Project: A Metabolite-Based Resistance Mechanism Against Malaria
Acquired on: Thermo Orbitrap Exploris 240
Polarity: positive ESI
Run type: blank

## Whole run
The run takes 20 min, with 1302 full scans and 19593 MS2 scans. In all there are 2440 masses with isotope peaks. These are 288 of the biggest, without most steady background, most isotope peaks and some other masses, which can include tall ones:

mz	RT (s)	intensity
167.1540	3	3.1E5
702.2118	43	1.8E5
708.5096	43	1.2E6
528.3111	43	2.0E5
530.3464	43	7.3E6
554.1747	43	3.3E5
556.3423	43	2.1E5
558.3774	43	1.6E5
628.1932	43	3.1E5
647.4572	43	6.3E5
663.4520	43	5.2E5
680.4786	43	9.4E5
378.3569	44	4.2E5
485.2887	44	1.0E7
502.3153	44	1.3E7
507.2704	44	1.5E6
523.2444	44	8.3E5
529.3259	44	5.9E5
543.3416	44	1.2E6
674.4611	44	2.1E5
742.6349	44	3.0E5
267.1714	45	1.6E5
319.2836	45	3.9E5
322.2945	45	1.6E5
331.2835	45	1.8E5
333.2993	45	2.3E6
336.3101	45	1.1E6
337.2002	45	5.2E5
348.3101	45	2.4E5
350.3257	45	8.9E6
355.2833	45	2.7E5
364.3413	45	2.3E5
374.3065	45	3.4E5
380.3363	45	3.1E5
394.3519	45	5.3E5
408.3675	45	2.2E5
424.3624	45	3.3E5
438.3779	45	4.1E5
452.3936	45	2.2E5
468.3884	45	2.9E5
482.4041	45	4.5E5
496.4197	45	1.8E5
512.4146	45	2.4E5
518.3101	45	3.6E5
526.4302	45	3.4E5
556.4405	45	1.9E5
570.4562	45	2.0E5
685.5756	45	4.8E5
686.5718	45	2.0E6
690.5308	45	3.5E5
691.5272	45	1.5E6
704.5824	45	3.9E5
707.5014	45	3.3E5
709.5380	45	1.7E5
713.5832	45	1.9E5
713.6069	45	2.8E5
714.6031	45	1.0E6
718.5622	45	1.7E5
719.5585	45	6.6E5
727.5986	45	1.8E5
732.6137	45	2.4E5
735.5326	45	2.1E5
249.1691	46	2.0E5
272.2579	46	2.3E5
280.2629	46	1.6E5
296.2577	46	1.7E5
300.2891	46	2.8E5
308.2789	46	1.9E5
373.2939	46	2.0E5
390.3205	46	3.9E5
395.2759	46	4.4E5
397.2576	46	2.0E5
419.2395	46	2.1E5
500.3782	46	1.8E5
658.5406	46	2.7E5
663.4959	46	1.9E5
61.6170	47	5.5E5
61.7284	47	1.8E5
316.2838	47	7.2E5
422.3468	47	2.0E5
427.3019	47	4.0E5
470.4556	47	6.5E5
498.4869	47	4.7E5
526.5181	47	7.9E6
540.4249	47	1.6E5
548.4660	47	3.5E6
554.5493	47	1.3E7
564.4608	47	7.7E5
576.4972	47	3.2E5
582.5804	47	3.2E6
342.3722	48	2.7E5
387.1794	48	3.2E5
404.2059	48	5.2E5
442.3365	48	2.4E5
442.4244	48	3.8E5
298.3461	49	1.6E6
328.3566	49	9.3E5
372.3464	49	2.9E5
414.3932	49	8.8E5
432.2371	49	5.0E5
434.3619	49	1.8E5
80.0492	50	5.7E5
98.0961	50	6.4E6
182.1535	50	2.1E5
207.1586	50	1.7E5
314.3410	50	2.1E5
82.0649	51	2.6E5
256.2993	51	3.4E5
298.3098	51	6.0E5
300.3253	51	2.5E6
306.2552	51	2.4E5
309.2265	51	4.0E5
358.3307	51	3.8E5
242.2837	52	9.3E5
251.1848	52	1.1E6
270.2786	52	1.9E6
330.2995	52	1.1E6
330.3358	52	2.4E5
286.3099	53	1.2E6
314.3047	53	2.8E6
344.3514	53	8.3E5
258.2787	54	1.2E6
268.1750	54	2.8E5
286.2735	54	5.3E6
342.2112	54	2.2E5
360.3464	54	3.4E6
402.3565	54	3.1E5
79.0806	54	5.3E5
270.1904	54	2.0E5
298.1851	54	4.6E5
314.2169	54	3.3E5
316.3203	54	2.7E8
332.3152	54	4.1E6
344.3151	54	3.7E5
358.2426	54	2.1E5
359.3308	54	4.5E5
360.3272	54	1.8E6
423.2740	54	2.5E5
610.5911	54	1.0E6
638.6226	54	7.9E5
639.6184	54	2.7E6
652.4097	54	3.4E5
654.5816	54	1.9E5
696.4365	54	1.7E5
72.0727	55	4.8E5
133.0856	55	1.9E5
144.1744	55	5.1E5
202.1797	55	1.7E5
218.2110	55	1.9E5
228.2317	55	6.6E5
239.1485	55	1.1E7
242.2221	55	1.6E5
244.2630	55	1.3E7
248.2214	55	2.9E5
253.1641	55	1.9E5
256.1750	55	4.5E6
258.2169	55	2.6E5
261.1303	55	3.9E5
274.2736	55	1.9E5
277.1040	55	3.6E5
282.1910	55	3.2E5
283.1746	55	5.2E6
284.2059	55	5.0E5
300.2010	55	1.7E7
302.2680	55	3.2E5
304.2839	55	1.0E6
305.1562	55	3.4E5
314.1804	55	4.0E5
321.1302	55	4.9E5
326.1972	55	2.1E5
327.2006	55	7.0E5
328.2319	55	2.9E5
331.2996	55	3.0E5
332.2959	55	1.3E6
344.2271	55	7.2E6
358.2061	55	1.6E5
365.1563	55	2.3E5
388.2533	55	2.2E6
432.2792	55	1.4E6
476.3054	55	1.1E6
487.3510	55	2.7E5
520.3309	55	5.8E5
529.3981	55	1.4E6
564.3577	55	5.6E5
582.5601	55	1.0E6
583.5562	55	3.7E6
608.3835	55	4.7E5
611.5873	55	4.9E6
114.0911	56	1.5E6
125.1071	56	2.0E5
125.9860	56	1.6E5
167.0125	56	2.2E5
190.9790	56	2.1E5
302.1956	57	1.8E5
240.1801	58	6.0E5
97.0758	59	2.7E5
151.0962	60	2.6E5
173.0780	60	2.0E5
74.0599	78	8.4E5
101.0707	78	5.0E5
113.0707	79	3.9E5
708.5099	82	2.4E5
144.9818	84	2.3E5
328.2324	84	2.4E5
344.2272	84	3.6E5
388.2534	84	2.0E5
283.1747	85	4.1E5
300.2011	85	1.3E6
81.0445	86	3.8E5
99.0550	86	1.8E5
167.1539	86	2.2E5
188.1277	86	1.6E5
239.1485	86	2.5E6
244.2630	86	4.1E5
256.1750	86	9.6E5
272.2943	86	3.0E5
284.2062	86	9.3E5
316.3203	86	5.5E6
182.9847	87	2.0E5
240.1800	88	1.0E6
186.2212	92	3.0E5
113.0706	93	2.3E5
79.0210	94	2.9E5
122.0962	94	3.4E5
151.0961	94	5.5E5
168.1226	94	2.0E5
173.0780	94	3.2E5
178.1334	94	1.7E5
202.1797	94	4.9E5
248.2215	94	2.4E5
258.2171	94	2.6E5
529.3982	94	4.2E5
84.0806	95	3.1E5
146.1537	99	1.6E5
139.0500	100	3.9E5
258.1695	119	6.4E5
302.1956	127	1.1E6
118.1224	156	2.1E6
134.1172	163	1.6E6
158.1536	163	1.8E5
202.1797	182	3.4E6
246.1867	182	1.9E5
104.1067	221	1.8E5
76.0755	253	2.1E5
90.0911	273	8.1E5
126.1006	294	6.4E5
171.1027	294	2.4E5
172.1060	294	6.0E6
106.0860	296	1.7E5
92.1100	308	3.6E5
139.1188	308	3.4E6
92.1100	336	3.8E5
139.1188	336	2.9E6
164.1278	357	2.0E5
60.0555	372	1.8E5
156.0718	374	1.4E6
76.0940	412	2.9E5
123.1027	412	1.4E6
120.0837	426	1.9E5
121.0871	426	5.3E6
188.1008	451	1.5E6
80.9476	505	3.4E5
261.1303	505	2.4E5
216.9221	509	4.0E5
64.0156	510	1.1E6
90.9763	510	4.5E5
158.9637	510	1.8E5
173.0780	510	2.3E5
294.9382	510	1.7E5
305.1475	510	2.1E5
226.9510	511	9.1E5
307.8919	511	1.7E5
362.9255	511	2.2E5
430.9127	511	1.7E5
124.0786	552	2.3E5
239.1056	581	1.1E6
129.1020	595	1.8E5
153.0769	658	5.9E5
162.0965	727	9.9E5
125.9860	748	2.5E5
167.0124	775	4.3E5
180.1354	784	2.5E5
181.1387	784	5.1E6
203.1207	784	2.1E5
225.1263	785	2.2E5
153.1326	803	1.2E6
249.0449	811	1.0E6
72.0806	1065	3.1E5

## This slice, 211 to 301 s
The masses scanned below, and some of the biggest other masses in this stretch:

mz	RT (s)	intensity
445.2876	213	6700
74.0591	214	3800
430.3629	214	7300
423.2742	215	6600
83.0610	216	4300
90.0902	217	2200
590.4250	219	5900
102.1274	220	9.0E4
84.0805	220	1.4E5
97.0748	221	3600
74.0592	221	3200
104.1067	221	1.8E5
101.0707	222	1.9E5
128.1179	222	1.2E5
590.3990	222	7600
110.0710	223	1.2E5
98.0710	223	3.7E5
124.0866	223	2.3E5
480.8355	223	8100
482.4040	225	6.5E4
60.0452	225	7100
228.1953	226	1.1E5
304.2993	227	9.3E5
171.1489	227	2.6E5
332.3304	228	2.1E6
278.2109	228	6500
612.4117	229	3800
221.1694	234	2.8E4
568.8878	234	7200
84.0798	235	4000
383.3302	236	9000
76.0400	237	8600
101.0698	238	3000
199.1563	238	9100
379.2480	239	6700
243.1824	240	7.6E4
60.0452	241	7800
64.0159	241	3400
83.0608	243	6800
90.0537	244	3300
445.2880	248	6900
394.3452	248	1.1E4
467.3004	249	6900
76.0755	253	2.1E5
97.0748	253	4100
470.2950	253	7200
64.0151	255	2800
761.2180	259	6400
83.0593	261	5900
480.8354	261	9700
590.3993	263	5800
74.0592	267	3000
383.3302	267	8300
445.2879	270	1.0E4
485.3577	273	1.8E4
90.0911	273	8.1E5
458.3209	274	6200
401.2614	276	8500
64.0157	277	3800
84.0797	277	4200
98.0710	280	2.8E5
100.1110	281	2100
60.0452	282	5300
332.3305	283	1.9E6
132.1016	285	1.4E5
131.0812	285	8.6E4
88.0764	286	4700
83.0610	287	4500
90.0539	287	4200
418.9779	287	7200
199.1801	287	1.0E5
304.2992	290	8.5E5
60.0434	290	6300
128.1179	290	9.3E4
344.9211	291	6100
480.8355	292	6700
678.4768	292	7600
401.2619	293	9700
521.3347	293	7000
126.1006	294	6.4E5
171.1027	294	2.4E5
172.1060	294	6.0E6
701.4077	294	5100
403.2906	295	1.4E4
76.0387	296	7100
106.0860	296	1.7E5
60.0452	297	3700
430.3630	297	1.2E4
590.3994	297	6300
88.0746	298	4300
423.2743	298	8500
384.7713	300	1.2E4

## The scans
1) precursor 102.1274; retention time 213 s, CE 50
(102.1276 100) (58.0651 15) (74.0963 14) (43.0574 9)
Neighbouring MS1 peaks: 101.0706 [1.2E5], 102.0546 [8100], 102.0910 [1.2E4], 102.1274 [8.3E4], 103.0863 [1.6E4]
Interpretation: The ion is C6H16N+. Estimated probability 1.00. Class: Organonitrogen compounds.
Peak assignments: 58.0651 = C3H8N+ (C3H8 lost); 74.0963 = C4H12N+ (C2H4 lost); 102.1276 = precursor

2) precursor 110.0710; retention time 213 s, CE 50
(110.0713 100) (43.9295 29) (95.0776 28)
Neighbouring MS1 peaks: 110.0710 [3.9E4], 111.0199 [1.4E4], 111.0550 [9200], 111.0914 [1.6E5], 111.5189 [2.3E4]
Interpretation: The ion is C5H8N3+. This scan alone may not settle the call.

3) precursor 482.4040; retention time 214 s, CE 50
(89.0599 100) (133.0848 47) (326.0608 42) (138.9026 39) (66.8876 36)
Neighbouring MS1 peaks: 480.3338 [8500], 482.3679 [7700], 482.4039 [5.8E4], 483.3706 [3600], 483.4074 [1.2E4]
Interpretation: The ion is C25H56NO7+. This scan alone may not settle the call.

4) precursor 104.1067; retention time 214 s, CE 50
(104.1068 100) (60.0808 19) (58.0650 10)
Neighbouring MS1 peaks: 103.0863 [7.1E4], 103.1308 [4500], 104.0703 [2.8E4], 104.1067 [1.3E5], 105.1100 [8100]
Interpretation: [M]+ of C5H14NO: Choline, C[N+](C)(C)CCO. Estimated probability 0.93.
Peak assignments: 58.0650 = C3H8N+ dimethyliminium; 60.0808 = C3H10N+ protonated trimethylamine; 104.1068 = precursor
Ranked candidates for C5H14NO [M]+: Choline, C[N+](C)(C)CCO, p=93%; other, p=7%

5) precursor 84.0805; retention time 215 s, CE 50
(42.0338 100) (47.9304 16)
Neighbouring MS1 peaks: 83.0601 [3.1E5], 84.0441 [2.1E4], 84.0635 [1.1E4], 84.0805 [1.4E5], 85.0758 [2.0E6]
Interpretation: The ion is C5H10N+. May be an in-source fragment. Estimated probability 0.99.
Peak assignments: 42.0338 = C2H4N+ (C3H6 lost)

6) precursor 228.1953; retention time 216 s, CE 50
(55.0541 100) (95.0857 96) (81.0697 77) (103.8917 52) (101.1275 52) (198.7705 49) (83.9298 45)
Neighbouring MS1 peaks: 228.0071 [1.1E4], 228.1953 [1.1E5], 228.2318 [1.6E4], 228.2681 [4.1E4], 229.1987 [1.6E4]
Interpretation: The ion is C13H26NO2+. Estimated probability 0.99.
Peak assignments: 55.0541 = C4H7+ (C9H19NO2 lost); 81.0697 = C6H9+ (C7H17NO2 lost); 95.0857 = C7H11+ (C6H15NO2 lost)
Ranked candidates for C13H22O2 [M+NH4]+: Neryl propionate, CCC(=O)OCC=C(C)CCC=C(C)C, p=27%; other, p=73%

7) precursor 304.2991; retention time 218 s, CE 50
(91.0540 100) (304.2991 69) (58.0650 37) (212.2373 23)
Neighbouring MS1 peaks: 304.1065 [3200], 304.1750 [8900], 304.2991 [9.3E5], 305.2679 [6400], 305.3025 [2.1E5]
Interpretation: Benzododecinium, CCCCCCCCCCCC[N+](C)(C)Cc1ccccc1 or a close isomer (C21H38N, [M]+). Estimated probability 0.97. Class: Benzene and substituted derivatives.
Peak assignments: 58.0650 = C3H8N+; 91.0540 = C7H7+; 212.2373 = C14H30N+ (C7H8 lost); 304.2991 = precursor

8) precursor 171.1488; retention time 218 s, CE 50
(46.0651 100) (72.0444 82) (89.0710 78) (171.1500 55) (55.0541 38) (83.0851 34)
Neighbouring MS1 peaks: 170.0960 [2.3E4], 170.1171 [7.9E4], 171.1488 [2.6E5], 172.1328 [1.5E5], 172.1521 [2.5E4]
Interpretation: [M+H]+ of C9H18N2O: 3-Cyclohexyl-1,1-dimethylurea, CN(C)C(=O)NC1CCCCC1. Estimated probability 0.92. Class: Organic carbonic acids and derivatives.
Peak assignments: 46.0651 = C2H8N+ (C7H11NO lost); 55.0541 = C4H7+ (C5H12N2O lost); 72.0444 = C3H6NO+ (C6H13N lost); 83.0851 = C6H11+ (C3H8N2O lost); 89.0710 = C3H9N2O+ (C6H10 lost); 171.1500 = precursor
Ranked candidates for C9H18N2O [M+H]+: 3-Cyclohexyl-1,1-dimethylurea, CN(C)C(=O)NC1CCCCC1, p=92%; other, p=8%

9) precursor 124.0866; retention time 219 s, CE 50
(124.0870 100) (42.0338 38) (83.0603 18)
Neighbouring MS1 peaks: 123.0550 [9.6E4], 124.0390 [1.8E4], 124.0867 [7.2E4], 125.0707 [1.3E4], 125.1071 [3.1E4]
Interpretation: The ion is C6H10N3+. Estimated probability 0.98.
Peak assignments: 42.0338 = C2H4N+ (C4H6N2 lost); 83.0603 = C4H7N2+ (C2H3N lost); 124.0870 = precursor

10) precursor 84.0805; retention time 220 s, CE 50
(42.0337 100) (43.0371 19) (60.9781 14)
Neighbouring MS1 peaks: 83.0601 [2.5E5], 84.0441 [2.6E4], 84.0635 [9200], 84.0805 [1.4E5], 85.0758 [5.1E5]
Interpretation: The ion is C5H10N+. May be an in-source fragment. Estimated probability 1.00.
Peak assignments: 42.0337 = C2H4N+ (C3H6 lost)

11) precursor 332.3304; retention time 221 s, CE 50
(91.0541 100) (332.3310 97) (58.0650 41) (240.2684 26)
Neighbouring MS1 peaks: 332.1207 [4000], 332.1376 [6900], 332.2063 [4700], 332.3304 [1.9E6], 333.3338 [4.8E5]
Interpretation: Benzyl-dimethyl-tetradecylammonium, CCCCCCCCCCCCCC[N+](C)(C)Cc1ccccc1 or a close isomer (C23H42N, [M]+). Estimated probability 0.97. Class: Benzene and substituted derivatives.
Peak assignments: 58.0650 = C3H8N+; 91.0541 = C7H7+; 240.2684 = C16H34N+ (C7H8 lost); 332.3310 = precursor

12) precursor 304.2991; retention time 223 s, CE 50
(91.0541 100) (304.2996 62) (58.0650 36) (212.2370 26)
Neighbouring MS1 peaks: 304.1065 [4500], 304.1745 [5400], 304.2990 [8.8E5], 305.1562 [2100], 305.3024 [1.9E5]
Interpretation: Benzododecinium, CCCCCCCCCCCC[N+](C)(C)Cc1ccccc1 or a close isomer (C21H38N, [M]+). Estimated probability 0.97. Class: Benzene and substituted derivatives.
Peak assignments: 58.0650 = C3H8N+; 91.0541 = C7H7+; 212.2370 = C14H30N+ (C7H8 lost); 304.2996 = precursor

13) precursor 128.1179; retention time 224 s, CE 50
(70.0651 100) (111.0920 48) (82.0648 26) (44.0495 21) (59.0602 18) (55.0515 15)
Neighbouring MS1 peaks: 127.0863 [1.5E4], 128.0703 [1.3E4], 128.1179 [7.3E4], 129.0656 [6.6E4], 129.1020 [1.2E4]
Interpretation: The ion is C6H14N3+. Estimated probability 1.00.
Peak assignments: 44.0495 = C2H6N+ (C4H8N2 lost); 59.0602 = C2H7N2+ (C4H7N lost); 70.0651 = C4H8N+ (C2H6N2 lost); 82.0648 = C5H8N+ (CH6N2 lost); 111.0920 = C6H11N2+ (NH3 lost)

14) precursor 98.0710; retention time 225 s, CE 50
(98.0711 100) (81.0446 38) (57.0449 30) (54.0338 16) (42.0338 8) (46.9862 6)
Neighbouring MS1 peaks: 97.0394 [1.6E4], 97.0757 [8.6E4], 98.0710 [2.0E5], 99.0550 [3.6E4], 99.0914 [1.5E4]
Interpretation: The ion is C4H8N3+. Estimated probability 1.00.
Peak assignments: 42.0338 = C2H4N+ (C2H4N2 lost); 54.0338 = C3H4N+ (CH4N2 lost); 57.0449 = C2H5N2+ (C2H3N lost); 81.0446 = C4H5N2+ (NH3 lost); 98.0711 = precursor

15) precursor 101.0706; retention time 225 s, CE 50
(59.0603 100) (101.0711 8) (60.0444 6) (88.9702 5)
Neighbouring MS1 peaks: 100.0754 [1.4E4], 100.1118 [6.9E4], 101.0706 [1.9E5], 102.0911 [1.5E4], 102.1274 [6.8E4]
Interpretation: The ion is C4H9N2O+. Estimated probability 0.98.
Peak assignments: 59.0603 = C2H7N2+ (C2H2O lost); 60.0444 = C2H6NO+ (C2H3N lost); 101.0711 = precursor

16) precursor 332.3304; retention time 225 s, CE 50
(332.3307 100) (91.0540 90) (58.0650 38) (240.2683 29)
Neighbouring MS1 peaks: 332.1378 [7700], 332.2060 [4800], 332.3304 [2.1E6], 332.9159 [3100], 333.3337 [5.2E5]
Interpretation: Benzyl-dimethyl-tetradecylammonium, CCCCCCCCCCCCCC[N+](C)(C)Cc1ccccc1 or a close isomer (C23H42N, [M]+). Estimated probability 0.97.
Peak assignments: 58.0650 = C3H8N+; 91.0540 = C7H7+; 240.2683 = C16H34N+ (C7H8 lost); 332.3307 = precursor

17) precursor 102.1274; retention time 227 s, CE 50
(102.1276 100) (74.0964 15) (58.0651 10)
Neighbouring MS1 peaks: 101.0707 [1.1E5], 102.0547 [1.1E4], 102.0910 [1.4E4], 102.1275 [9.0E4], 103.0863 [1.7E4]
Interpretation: C6H16N+; most likely C6H15N as [M+H]+. No structure assigned. Estimated probability 0.91.
Peak assignments: 58.0651 = C3H8N+ (C3H8 lost); 74.0964 = C4H12N+ (C2H4 lost); 102.1276 = precursor
Ranked candidates for C6H15N [M+H]+: Triethylamine, CCN(CC)CC, p=45%; other, p=55%

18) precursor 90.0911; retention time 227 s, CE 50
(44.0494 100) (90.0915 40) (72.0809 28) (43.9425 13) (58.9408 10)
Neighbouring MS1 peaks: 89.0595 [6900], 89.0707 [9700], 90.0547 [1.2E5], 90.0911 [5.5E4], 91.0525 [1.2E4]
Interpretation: C4H12NO+; most likely C4H11NO as [M+H]+. No structure assigned. Estimated probability 0.77. The spectrum may be mixed.
Peak assignments: 44.0494 = C2H6N+ (C2H6O lost); 72.0809 = C4H10N+ (H2O lost); 90.0915 = precursor
Ranked candidates for C4H11NO [M+H]+: Dimethylethanolamine, CN(C)CCO, p=10%; other, p=90%

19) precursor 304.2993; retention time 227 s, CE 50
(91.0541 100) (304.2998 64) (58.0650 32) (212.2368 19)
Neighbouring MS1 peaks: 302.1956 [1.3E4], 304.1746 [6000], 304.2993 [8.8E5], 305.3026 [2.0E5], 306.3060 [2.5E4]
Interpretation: The ion is C21H38N+. Estimated probability 1.00.
Peak assignments: 58.0650 = C3H8N+; 91.0541 = C7H7+; 212.2368 = C14H30N+ (C7H8 lost); 304.2998 = precursor

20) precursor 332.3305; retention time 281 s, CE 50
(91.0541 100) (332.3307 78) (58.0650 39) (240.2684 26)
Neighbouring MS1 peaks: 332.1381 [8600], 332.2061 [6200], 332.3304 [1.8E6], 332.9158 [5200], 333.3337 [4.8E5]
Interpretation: Benzyl-dimethyl-tetradecylammonium, CCCCCCCCCCCCCC[N+](C)(C)Cc1ccccc1 or a close isomer (C23H42N, [M]+). Estimated probability 0.97.
Peak assignments: 58.0650 = C3H8N+; 91.0541 = C7H7+; 240.2684 = C16H34N+ (C7H8 lost); 332.3307 = precursor

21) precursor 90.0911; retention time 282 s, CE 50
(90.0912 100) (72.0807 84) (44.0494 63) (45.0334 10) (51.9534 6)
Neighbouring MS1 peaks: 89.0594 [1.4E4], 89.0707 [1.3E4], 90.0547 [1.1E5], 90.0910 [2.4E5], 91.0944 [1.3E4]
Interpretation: C4H12NO+; most likely C4H11NO as [M+H]+. No structure assigned. Estimated probability 1.00.
Peak assignments: 44.0494 = C2H6N+ (C2H6O lost); 45.0334 = C2H5O+ (C2H7N lost); 72.0807 = C4H10N+ (H2O lost); 90.0912 = precursor
Ranked candidates for C4H11NO [M+H]+: 2-(ethylamino)ethanol, CCNCCO, p=27%; Dimethylethanolamine, CN(C)CCO, p=27%; other, p=46%

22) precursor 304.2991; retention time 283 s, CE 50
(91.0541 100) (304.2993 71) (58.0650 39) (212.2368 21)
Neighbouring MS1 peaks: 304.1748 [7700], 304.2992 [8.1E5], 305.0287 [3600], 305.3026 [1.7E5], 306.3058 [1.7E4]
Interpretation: Benzododecinium, CCCCCCCCCCCC[N+](C)(C)Cc1ccccc1 or a close isomer (C21H38N, [M]+). Estimated probability 0.97. Class: Benzene and substituted derivatives.
Peak assignments: 58.0650 = C3H8N+; 91.0541 = C7H7+; 212.2368 = C14H30N+ (C7H8 lost); 304.2993 = precursor

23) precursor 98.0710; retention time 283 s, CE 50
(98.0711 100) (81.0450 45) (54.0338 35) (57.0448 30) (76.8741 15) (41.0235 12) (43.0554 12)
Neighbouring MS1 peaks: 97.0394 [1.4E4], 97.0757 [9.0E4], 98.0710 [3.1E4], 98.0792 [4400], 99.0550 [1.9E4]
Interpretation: The ion is C4H8N3+. Estimated probability 1.00.
Peak assignments: 54.0338 = C3H4N+ (CH4N2 lost); 57.0448 = C2H5N2+ (C2H3N lost); 81.0450 = C4H5N2+ (NH3 lost); 98.0711 = precursor

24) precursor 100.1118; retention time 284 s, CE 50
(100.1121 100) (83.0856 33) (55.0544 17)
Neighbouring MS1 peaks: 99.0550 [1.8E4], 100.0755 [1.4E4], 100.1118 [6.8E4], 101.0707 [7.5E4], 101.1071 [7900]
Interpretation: The ion is C6H14N+. Estimated probability 1.00.
Peak assignments: 55.0544 = C4H7+ (C2H7N lost); 83.0856 = C6H11+ (NH3 lost); 100.1121 = precursor

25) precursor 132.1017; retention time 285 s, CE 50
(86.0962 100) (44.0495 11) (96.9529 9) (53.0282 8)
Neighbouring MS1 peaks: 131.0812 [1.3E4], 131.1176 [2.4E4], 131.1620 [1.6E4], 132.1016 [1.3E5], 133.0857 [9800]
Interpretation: C6H14NO2+; most likely C6H13NO2 as [M+H]+. No structure assigned. Estimated probability 0.90. Class: Carboxylic acids and derivatives.
Peak assignments: 44.0495 = C2H6N+ (C4H8O2 lost); 86.0962 = C5H12N+ (CH2O2 lost)
Ranked candidates for C6H13NO2 [M+H]+: Leucine, CC(C)CC(N)C(=O)O, p=26%; other, p=74%

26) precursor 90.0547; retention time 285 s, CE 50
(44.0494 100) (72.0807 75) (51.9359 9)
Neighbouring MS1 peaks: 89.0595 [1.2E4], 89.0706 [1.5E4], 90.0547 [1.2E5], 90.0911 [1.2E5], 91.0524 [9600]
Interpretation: The ion is C3H8NO2+. Estimated probability 1.00.
Peak assignments: 44.0494 = C2H6N+ (CH2O2 lost)

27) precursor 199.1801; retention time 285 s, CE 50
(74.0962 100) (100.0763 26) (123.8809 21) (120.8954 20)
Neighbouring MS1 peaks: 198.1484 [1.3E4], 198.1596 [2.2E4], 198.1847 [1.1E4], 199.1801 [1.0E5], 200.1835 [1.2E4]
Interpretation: The ion is C11H23N2O+. Estimated probability 0.91.
Peak assignments: 74.0962 = C4H12N+ (C7H11NO lost); 100.0763 = C5H10NO+ (C6H13N lost)
Ranked candidates for C11H22N2O [M+H]+: 3-cyclohexyl-1,1-diethylurea, CCN(CC)C(=O)NC1CCCCC1, p=18%; other, p=82%

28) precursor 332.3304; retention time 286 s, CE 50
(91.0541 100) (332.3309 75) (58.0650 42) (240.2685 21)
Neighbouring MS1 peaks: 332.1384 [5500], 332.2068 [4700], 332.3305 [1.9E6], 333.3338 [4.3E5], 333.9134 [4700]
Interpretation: Benzyl-dimethyl-tetradecylammonium, CCCCCCCCCCCCCC[N+](C)(C)Cc1ccccc1 or a close isomer (C23H42N, [M]+). Estimated probability 0.96.
Peak assignments: 58.0650 = C3H8N+; 91.0541 = C7H7+; 240.2685 = C16H34N+ (C7H8 lost); 332.3309 = precursor

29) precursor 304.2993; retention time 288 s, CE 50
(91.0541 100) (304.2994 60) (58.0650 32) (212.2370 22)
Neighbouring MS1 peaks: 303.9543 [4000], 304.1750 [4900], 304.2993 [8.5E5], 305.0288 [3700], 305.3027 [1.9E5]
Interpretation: Benzododecinium, CCCCCCCCCCCC[N+](C)(C)Cc1ccccc1 or a close isomer (C21H38N, [M]+). Estimated probability 0.97. Class: Benzene and substituted derivatives.
Peak assignments: 58.0650 = C3H8N+; 91.0541 = C7H7+; 212.2370 = C14H30N+ (C7H8 lost); 304.2994 = precursor

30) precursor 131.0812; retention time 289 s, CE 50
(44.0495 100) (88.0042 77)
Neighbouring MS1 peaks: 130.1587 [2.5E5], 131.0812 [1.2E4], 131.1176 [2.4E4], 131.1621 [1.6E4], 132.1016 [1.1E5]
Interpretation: The ion is C5H11N2O2+. This ion alone may not settle the call. Estimated probability 0.98.
Peak assignments: 44.0495 = C2H6N+ (C3H5NO2 lost)

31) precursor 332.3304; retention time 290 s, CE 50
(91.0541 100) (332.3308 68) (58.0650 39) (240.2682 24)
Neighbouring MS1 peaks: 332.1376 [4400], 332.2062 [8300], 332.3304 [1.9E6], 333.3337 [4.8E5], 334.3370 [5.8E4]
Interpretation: Benzyl-dimethyl-tetradecylammonium, CCCCCCCCCCCCCC[N+](C)(C)Cc1ccccc1 or a close isomer (C23H42N, [M]+). Estimated probability 0.97. Class: Benzene and substituted derivatives.
Peak assignments: 58.0650 = C3H8N+; 91.0541 = C7H7+; 240.2682 = C16H34N+ (C7H8 lost); 332.3308 = precursor

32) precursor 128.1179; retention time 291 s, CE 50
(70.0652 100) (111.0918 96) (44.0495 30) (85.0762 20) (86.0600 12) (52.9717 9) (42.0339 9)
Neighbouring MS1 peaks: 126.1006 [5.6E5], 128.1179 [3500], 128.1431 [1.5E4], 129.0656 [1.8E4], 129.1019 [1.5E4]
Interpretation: The ion is C6H14N3+. Estimated probability 1.00.
Peak assignments: 42.0339 = C2H4N+ (C4H10N2 lost); 44.0495 = C2H6N+ (C4H8N2 lost); 70.0652 = C4H8N+ (C2H6N2 lost); 85.0762 = C4H9N2+ (C2H5N lost); 111.0918 = C6H11N2+ (NH3 lost)

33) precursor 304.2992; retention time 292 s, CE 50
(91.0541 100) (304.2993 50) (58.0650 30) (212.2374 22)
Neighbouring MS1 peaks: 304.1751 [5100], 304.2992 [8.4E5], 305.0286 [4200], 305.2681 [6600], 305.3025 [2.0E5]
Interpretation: Benzododecinium, CCCCCCCCCCCC[N+](C)(C)Cc1ccccc1 or a close isomer (C21H38N, [M]+). Estimated probability 0.97. Class: Benzene and substituted derivatives.
Peak assignments: 58.0650 = C3H8N+; 91.0541 = C7H7+; 212.2374 = C14H30N+ (C7H8 lost); 304.2993 = precursor

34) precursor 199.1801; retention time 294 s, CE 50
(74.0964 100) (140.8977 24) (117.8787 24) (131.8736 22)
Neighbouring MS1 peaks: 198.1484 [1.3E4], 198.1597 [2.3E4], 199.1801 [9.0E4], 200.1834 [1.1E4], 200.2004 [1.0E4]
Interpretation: The ion is C11H23N2O+. Estimated probability 0.93.
Peak assignments: 74.0964 = C4H12N+ (C7H11NO lost)

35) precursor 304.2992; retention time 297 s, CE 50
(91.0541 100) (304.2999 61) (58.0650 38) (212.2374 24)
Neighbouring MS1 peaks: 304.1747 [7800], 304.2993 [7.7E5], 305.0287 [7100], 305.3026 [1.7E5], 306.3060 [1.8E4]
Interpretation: The ion is C21H38N+. Estimated probability 1.00. Class: Benzene and substituted derivatives.
Peak assignments: 58.0650 = C3H8N+; 91.0541 = C7H7+; 212.2374 = C14H30N+ (C7H8 lost); 304.2999 = precursor

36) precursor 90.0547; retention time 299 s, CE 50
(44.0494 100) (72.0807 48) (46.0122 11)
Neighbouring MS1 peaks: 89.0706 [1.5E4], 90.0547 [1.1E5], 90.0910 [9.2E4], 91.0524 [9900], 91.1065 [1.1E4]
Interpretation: The ion is C3H8NO2+. Estimated probability 1.00.
Peak assignments: 44.0494 = C2H6N+ (CH2O2 lost)
Ranked candidates for C3H7NO2 [M+H]+: Alanine, CC(N)C(=O)O, p=9%; Sarcosine, CNCC(=O)O, p=4%; beta-Alanine, NCCC(=O)O, p=4%; other, p=83%

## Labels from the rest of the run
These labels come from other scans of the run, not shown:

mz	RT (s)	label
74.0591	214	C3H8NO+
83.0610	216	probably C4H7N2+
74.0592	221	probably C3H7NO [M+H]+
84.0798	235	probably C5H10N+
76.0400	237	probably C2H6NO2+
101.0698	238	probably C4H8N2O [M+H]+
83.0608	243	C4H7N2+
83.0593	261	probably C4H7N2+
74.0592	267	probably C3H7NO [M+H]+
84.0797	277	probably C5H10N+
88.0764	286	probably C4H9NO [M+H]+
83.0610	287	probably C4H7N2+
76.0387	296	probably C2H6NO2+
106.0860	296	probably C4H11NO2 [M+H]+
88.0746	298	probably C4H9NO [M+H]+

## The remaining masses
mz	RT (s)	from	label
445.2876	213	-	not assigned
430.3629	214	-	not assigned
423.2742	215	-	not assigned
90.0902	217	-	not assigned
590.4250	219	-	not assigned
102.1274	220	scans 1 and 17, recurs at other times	probably C6H15N [M+H]+ (perhaps background, or a peak's tail)
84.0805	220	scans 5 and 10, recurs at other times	C5H10N+ (perhaps background, or a peak's tail)
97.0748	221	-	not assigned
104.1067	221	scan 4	Choline, C5H14NO [M]+
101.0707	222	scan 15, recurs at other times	C4H9N2O+ (perhaps background, or a peak's tail)
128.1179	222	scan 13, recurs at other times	C6H14N3+ (perhaps background, or a peak's tail)
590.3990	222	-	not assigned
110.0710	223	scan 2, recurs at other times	probably C5H8N3+ (perhaps background, or a peak's tail)
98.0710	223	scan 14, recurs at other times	C4H8N3+ (perhaps background, or a peak's tail)
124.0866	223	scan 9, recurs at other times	C6H10N3+ (perhaps background, or a peak's tail)
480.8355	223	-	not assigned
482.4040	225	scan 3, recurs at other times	probably C25H56NO7+ (perhaps background, or a peak's tail)
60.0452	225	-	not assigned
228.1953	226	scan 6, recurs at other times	C13H26NO2+ (perhaps background, or a peak's tail)
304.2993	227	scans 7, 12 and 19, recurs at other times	Benzododecinium or an isomer, C21H38N [M]+, usually a lab contaminant (perhaps background, or a peak's tail)
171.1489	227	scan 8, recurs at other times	3-Cyclohexyl-1,1-dimethylurea, C9H18N2O [M+H]+ (perhaps background, or a peak's tail)
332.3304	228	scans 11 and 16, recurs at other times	Benzyl-dimethyl-tetradecylammonium or an isomer, C23H42N [M]+, usually a lab contaminant (perhaps background, or a peak's tail)
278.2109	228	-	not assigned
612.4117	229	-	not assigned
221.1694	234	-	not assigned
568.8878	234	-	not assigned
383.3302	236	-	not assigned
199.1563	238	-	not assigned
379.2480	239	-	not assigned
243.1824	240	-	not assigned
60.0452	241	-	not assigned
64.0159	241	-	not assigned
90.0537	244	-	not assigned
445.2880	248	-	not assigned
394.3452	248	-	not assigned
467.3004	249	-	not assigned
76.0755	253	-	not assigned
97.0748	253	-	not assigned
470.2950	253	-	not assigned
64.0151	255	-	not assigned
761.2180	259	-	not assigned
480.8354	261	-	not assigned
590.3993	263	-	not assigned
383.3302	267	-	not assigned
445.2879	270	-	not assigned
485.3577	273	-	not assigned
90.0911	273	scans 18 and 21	probably C4H11NO [M+H]+ (the spectrum may be mixed)
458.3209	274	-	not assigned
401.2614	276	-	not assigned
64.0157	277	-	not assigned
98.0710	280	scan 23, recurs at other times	C4H8N3+ (perhaps background, or a peak's tail)
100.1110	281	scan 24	C6H14N+
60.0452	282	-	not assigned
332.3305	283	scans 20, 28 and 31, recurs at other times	Benzyl-dimethyl-tetradecylammonium or an isomer, C23H42N [M]+, usually a lab contaminant (perhaps background, or a peak's tail)
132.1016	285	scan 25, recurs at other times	probably C6H13NO2 [M+H]+ (perhaps background, or a peak's tail)
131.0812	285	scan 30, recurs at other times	probably C5H11N2O2+ (perhaps background, or a peak's tail)
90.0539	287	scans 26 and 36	C3H8NO2+
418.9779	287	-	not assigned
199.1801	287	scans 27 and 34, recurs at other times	C11H23N2O+ (perhaps background, or a peak's tail)
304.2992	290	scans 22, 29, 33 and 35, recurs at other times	Benzododecinium or an isomer, C21H38N [M]+, usually a lab contaminant (perhaps background, or a peak's tail)
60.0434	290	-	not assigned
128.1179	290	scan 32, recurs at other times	C6H14N3+ (perhaps background, or a peak's tail)
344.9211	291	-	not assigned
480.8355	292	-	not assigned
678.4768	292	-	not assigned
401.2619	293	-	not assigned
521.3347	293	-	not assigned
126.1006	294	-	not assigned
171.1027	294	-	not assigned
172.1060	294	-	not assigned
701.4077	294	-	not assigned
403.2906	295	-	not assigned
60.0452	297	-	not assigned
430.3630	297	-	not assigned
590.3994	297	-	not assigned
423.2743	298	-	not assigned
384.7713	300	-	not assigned